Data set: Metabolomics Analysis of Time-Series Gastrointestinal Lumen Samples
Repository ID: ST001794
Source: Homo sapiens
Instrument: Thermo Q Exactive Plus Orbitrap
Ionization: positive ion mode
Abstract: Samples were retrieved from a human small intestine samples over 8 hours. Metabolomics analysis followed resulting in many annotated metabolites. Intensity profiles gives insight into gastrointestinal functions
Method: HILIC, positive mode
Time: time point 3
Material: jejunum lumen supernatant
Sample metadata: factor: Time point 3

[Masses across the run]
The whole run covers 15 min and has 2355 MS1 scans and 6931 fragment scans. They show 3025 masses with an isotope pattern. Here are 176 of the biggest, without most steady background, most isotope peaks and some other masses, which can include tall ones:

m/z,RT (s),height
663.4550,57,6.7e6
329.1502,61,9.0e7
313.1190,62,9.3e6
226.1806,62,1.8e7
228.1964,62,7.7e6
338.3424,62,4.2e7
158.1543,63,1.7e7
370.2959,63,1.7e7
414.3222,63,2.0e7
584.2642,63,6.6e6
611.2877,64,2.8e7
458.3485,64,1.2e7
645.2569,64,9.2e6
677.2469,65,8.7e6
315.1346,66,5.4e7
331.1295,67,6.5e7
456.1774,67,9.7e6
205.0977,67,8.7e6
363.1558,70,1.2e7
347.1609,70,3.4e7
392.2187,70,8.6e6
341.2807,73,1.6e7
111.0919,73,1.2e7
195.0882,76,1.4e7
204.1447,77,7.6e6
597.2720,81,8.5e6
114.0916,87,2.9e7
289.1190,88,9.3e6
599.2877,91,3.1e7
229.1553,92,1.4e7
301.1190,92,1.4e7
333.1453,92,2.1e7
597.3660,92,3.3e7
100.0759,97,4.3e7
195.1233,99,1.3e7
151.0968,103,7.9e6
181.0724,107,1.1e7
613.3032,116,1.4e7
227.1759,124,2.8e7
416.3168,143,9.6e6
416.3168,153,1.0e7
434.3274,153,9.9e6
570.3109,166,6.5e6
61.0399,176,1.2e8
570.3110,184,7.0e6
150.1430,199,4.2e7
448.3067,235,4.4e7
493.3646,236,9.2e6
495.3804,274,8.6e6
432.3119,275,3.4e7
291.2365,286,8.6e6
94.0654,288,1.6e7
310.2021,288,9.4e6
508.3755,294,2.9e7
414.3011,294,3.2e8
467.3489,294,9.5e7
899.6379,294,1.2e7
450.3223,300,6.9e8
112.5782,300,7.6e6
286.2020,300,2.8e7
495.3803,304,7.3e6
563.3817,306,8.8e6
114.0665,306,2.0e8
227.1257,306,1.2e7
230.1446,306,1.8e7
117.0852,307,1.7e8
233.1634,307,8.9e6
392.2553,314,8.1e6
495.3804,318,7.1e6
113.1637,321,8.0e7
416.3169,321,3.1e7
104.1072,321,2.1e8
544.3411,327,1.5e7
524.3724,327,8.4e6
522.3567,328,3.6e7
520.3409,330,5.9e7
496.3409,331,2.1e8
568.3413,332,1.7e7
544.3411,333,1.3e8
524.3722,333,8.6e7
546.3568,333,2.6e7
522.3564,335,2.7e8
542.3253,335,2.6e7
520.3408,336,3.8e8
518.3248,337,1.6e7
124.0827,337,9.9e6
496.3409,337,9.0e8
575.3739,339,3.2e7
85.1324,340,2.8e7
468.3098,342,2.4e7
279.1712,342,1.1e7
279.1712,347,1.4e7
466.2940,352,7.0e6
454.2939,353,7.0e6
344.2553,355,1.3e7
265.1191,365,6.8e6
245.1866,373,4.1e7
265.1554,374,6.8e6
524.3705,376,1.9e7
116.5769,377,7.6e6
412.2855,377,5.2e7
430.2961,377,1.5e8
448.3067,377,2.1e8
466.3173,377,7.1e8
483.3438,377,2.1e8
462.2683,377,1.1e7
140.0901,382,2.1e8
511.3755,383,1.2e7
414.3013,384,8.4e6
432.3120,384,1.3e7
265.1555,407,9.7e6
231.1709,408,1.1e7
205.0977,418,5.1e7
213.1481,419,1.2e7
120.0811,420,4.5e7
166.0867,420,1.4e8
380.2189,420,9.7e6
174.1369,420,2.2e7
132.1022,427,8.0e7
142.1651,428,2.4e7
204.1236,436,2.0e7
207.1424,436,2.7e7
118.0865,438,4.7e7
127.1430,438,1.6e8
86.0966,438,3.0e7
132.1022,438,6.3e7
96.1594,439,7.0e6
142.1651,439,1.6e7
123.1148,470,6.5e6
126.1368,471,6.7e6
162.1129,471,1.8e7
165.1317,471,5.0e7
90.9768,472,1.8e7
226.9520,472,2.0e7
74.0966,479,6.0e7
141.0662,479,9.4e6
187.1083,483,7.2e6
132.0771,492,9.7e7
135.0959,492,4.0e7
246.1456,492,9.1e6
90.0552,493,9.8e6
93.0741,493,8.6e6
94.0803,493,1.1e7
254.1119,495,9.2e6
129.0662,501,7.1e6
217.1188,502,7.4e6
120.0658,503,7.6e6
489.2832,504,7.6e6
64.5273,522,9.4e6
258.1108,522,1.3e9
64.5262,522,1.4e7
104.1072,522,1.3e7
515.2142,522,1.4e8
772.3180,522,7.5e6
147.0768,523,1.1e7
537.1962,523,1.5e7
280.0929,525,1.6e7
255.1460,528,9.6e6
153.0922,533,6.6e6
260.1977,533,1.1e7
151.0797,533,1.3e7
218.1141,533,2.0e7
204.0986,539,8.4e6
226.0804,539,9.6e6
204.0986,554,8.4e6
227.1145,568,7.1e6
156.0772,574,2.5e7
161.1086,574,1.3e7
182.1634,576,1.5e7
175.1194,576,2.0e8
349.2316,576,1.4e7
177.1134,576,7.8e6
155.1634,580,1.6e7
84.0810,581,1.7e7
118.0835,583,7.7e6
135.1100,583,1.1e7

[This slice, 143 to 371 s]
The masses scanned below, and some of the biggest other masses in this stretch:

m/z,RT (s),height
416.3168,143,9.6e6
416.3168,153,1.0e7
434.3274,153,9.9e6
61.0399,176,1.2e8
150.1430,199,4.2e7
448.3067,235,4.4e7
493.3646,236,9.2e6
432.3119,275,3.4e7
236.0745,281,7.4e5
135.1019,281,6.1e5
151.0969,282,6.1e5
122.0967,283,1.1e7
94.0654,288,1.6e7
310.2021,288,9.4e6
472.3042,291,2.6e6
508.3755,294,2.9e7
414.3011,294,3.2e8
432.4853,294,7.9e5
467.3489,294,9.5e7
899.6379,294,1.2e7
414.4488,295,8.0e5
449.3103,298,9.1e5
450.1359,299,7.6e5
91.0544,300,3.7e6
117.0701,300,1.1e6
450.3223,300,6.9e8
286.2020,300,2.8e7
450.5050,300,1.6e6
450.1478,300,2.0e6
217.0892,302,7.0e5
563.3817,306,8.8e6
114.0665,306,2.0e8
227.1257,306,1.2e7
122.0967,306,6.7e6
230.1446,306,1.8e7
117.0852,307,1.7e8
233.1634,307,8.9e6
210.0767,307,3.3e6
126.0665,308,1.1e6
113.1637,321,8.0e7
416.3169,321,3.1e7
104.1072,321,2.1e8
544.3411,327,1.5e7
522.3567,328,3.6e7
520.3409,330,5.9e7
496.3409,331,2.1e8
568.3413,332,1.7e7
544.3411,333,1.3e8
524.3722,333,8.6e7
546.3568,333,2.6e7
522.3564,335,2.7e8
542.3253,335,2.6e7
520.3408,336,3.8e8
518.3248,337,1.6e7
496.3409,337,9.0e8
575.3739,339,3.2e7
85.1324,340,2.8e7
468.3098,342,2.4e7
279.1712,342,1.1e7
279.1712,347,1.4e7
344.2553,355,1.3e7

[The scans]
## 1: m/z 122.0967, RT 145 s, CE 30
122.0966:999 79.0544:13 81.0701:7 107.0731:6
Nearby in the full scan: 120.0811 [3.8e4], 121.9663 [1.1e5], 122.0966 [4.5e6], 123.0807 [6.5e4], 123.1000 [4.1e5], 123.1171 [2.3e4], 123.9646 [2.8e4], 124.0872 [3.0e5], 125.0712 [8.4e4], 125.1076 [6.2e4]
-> Composition C8H12N+; not identified further.
Annotated peaks: 79.0544: C6H7+ (C2H5N lost); 81.0701: C6H9+ (C2H3N lost); 107.0731: C7H9N+•; 122.0966: precursor

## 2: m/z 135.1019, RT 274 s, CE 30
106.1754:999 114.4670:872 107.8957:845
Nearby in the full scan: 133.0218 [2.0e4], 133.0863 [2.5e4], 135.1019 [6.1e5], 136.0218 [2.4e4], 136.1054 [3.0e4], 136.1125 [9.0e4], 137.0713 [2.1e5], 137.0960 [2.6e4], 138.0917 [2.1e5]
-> Tentative composition C6H15O3+. A better scan would help confirm this. Some main peaks are unassigned, so the spectrum may be mixed.

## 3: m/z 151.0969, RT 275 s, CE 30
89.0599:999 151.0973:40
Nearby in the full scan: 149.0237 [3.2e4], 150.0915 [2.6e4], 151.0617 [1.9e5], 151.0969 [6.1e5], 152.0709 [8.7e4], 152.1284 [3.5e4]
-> Likely formula C6H14O4 ([M+H]+, ion C6H15O4+).
Candidates for C6H14O4 [M+H]+, with the chance of each: 46% Triethylene glycol, OCCOCCOCCO; 54% none of these
Annotated peaks: 89.0599: C4H9O2+ (C2H6O2 lost); 151.0973: precursor

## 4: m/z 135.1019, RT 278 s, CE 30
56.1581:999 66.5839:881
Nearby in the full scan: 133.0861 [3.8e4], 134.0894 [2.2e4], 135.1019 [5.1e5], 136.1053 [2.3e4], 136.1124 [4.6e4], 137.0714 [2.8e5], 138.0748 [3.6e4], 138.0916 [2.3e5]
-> Composition C6H15O3+; not identified further. A better scan would help confirm this. Some main peaks are unassigned, so the spectrum may be mixed.

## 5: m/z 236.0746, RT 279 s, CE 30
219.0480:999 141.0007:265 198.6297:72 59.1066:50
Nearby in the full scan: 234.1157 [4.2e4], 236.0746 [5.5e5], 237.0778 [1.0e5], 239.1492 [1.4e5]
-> Diphenylsulfone, O=S(=O)(c1ccccc1)c1ccccc1; C12H10O2S, [M+NH4]+. No standard was run.
Candidates for C12H10O2S [M+NH4]+, with the chance of each: 95% Diphenylsulfone, O=S(=O)(c1ccccc1)c1ccccc1; 5% none of these
Annotated peaks: 141.0007: C6H5O2S+ (piece *S(=O)(=O)c1ccccc1); 219.0480: C12H11O2S+ (NH3 lost)

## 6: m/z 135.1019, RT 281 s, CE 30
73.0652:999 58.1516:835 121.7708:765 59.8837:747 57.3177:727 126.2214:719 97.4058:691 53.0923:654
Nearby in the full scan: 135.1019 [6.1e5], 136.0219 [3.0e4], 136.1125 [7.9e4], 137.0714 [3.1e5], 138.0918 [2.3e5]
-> Composition C6H15O3+; not identified further. A better scan would help confirm this. Some main peaks are unassigned, so the spectrum may be mixed.

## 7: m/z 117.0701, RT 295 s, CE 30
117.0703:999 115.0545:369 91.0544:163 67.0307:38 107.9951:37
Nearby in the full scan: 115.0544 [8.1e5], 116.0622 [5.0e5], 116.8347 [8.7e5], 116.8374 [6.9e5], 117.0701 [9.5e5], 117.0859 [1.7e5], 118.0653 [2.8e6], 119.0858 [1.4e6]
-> Composition C9H9+; not identified further. The spectrum may be mixed.

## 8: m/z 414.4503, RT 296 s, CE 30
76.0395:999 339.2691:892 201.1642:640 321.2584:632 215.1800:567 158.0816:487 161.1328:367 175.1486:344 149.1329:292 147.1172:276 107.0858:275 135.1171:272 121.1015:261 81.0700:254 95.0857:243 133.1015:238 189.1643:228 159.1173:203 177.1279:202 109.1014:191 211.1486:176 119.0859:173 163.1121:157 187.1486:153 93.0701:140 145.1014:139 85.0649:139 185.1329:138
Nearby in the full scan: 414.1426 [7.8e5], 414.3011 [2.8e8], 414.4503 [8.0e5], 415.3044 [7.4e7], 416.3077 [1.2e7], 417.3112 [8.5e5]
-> Small ions: 163.1121 C11H15O+, 161.1328 C12H17+, 159.1173 C12H15+, 158.0816 C7H12NO3+, 149.1329 C11H17+, 147.1172 C11H15+, 145.1014 C11H13+, 135.1171 C10H15+, 133.1015 C10H13+, 121.1015 C9H13+, 119.0859 C9H11+, 109.1014 C8H13+, 107.0858 C8H11+, 95.0857 C7H11+, 93.0701 C7H9+, 85.0649 C5H9O+, 81.0700 C6H9+, 76.0395 C2H6NO2+. The spectrum may be mixed.

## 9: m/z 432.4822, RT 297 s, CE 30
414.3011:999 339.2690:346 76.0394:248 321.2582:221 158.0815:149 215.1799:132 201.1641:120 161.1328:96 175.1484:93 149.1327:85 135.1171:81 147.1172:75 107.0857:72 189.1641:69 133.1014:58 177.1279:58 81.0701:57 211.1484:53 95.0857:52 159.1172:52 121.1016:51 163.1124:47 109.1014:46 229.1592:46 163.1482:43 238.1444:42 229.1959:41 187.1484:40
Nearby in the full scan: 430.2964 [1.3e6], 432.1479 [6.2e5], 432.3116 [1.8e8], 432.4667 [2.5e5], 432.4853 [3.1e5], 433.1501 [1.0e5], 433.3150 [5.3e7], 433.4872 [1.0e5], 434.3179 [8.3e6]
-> Small ions: 161.1328 C12H17+, 159.1172 C12H15+, 158.0815 C7H12NO3+, 149.1327 C11H17+, 147.1172 C11H15+, 135.1171 C10H15+, 133.1014 C10H13+, 121.1016 C9H13+, 107.0857 C8H11+, 95.0857 C7H11+, 81.0701 C6H9+, 76.0394 C2H6NO2+. The spectrum may be mixed.

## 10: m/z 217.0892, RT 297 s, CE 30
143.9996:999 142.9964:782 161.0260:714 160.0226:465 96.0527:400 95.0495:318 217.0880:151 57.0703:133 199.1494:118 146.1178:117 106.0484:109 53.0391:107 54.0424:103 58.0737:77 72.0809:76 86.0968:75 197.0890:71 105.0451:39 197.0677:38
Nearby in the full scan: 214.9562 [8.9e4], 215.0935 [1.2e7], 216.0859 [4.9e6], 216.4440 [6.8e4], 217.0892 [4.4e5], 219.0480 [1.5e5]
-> Probably not a sample metabolite as such: magnesium adduct ion, MgC4H16N3O4Na+.

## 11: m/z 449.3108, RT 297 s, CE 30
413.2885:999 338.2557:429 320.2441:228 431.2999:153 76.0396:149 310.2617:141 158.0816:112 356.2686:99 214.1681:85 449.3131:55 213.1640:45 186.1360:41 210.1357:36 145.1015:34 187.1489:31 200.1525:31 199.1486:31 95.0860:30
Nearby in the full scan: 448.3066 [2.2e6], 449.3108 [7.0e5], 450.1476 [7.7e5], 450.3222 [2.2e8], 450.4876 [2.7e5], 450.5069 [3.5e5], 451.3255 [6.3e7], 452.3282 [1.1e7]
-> Composition C26H42NO5+; not identified further. What was isolated is the M+1 isotope of that ion.

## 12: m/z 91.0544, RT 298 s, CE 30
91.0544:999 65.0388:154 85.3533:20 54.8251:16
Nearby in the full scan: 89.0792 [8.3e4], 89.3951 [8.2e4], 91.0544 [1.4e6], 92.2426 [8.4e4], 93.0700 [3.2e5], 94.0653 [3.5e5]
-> Composition C7H7+; not identified further. A better scan would help confirm this.
Annotated peaks: 65.0388: C5H5+ (C2H2 lost); 91.0544: precursor

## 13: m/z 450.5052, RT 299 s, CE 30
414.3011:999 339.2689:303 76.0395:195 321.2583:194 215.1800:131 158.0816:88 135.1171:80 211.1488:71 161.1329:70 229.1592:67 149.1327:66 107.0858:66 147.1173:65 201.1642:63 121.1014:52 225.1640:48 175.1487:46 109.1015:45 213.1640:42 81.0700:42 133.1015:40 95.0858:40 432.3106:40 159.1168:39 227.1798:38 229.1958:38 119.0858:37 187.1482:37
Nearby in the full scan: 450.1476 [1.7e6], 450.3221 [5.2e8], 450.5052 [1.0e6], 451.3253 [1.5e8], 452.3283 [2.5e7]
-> Small ions: 161.1329 C12H17+, 158.0816 C7H12NO3+, 149.1327 C11H17+, 147.1173 C11H15+, 135.1171 C10H15+, 121.1014 C9H13+, 107.0858 C8H11+, 76.0395 C2H6NO2+. The spectrum may be mixed.

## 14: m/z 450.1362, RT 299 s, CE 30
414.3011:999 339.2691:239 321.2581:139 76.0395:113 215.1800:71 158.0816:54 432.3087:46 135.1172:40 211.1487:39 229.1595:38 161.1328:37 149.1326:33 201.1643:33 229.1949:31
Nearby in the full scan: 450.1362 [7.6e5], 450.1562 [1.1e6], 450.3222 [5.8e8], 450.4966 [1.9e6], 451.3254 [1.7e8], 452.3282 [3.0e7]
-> Small ions: 158.0816 C7H12NO3+, 76.0395 C2H6NO2+. The spectrum may be mixed.

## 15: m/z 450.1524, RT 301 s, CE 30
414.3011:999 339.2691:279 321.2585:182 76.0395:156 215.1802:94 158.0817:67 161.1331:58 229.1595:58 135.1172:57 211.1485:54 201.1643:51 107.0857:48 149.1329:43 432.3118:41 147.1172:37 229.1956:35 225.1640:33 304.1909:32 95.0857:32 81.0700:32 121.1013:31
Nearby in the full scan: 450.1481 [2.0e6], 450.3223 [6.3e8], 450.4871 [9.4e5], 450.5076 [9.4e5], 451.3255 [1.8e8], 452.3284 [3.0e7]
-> Small ions: 161.1331 C12H17+, 158.0817 C7H12NO3+, 135.1172 C10H15+, 76.0395 C2H6NO2+. The spectrum may be mixed.

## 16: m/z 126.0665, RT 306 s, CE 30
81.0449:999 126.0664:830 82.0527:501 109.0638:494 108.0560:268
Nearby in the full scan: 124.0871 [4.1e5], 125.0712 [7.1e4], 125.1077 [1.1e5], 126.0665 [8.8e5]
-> [M+H]+ of C5H7N3O; best candidate, uncertain: (NE)-N-[2-(1H-imidazol-5-yl)ethylidene]hydroxylamine, ON=CCc1cnc[nH]1.
Candidates for C5H7N3O [M+H]+, with the chance of each: 56% (NE)-N-[2-(1H-imidazol-5-yl)ethylidene]hydroxylamine, ON=CCc1cnc[nH]1; 44% none of these
Annotated peaks: 81.0449: C4H5N2+ (CH3NO lost); 108.0560: C5H6N3+ (H2O lost); 109.0638: C5H7N3+•; 126.0664: precursor

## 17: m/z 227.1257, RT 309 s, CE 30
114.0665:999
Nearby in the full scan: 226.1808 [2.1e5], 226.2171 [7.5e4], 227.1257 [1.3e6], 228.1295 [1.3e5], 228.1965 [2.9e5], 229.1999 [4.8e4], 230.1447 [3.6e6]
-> Composition C8H15N6O2+; not identified further. A better scan would help confirm this.
Annotated peaks: 114.0665: C4H8N3O+

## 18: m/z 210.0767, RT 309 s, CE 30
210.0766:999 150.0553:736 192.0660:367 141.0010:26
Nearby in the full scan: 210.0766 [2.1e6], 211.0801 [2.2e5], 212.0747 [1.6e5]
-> Tentative composition C10H12NO4+. Possibly formed in the source.
Annotated peaks: 150.0553: C8H8NO2+ (C2H4O2 lost); 192.0660: C10H10NO3+ (H2O lost); 210.0766: precursor

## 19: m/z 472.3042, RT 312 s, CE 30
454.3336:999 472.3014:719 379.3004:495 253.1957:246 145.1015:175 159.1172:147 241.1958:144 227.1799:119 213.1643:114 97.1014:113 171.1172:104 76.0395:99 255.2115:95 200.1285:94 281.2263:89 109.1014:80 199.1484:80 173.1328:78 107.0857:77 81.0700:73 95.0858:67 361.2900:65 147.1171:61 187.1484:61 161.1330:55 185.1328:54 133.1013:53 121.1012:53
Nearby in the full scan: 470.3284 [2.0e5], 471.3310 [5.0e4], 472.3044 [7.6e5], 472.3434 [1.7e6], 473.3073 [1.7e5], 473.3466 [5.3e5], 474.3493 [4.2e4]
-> Small ions: 173.1328 C13H17+, 171.1172 C13H15+, 161.1330 C12H17+, 159.1172 C12H15+, 147.1171 C11H15+, 145.1015 C11H13+, 133.1013 C10H13+, 121.1012 C9H13+, 109.1014 C8H13+, 107.0857 C8H11+, 97.1014 C7H13+, 95.0858 C7H11+, 81.0700 C6H9+, 76.0395 C2H6NO2+. The spectrum may be mixed.

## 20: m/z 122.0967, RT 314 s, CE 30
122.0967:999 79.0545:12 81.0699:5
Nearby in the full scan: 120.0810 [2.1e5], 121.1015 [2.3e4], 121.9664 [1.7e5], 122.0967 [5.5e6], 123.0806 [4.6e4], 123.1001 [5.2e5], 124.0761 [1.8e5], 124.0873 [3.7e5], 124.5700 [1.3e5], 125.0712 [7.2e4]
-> Composition C8H12N+; not identified further. A better scan would help confirm this.
Annotated peaks: 79.0545: C6H7+ (C2H5N lost); 81.0699: C6H9+ (C2H3N lost); 122.0967: precursor

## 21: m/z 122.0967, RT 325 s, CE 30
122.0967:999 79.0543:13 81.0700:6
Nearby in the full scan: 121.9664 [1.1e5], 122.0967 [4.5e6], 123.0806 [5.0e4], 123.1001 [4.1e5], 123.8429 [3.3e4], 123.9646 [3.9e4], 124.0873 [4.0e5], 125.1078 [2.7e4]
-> Composition C8H12N+; not identified further. A better scan would help confirm this.
Annotated peaks: 79.0543: C6H7+ (C2H5N lost); 81.0700: C6H9+ (C2H3N lost); 122.0967: precursor

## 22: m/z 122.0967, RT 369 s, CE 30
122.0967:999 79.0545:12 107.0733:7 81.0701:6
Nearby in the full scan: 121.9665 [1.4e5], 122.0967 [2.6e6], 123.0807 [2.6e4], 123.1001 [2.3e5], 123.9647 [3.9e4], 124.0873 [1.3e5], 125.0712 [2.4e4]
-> Composition C8H12N+; not identified further.
Annotated peaks: 79.0545: C6H7+ (C2H5N lost); 81.0701: C6H9+ (C2H3N lost); 107.0733: C7H9N+•; 122.0967: precursor

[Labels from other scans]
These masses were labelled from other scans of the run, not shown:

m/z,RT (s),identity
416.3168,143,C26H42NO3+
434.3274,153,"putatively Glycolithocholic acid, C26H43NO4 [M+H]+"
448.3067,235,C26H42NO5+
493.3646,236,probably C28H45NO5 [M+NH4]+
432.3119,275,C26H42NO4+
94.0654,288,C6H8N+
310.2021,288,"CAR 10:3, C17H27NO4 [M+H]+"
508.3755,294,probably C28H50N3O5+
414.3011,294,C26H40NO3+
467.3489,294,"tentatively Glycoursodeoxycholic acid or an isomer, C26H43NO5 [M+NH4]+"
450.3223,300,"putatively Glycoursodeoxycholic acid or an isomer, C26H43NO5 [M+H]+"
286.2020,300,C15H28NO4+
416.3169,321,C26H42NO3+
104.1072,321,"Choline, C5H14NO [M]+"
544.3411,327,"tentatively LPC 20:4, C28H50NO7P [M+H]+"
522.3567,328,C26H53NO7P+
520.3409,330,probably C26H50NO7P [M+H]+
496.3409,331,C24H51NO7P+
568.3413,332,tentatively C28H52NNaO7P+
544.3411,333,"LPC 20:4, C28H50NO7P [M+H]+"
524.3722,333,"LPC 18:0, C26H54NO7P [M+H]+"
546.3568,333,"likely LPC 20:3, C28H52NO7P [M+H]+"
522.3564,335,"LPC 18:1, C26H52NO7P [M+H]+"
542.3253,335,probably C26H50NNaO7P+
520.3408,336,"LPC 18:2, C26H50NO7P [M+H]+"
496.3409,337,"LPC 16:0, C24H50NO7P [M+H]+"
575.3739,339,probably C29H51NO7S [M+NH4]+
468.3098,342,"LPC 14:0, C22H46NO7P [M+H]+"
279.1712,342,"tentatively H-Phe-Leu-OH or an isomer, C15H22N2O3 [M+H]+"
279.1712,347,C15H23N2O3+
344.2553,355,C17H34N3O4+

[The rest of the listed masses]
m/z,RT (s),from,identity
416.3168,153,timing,probably [M+H-H2O]+ of the molecule that gives 434.3274 (putatively Glycolithocholic acid)
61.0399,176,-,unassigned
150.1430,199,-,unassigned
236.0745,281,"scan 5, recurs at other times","Diphenylsulfone, C12H10O2S [M+NH4]+, usually a lab contaminant (perhaps background, or a peak's tail)"
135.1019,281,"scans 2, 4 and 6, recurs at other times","tentatively C6H15O3+ (the spectrum may be mixed) (perhaps background, or a peak's tail)"
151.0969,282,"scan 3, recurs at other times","probably C6H14O4 [M+H]+ (perhaps background, or a peak's tail)"
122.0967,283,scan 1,C8H12N+
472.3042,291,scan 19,unassigned
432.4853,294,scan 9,unassigned
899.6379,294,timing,probably [2M+H]+ of the molecule that gives 467.3489 (tentatively Glycoursodeoxycholic acid or an isomer)
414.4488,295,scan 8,unassigned
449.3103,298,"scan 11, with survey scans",probably an isotope peak of 448.3070
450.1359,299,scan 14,unassigned
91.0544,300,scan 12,probably C7H7+
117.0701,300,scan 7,probably C9H9+ (the spectrum may be mixed)
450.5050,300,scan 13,unassigned
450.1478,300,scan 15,unassigned
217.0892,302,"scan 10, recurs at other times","probably a magnesium adduct ion (perhaps background, or a peak's tail)"
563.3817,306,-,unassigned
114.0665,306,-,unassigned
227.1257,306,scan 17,probably C8H15N6O2+
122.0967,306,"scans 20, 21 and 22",probably C8H12N+
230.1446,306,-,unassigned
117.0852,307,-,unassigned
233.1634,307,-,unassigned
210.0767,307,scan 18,tentatively C10H12NO4+
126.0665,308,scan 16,"tentatively (NE)-N-[2-(1H-imidazol-5-yl)ethylidene]hydroxylamine, C5H7N3O [M+H]+"
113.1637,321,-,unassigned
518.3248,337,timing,probably [M+Na]+ of the molecule that gives 496.3409 (LPC 16:0)
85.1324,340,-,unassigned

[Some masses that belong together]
- At 153 s, 2 masses probably come from one molecule, putatively Glycolithocholic acid (C26H43NO4): 434.3274 [M+H]+ and 416.3168 [M+H-H2O]+.
- At 294 s, 2 masses probably come from one molecule, tentatively Glycoursodeoxycholic acid or an isomer (C26H43NO5): 467.3489 [M+NH4]+ and 899.6379 [2M+H]+.
- At 337 s, 2 masses probably come from one molecule, LPC 16:0 (C24H50NO7P): 496.3409 [M+H]+ and 518.3248 [M+Na]+.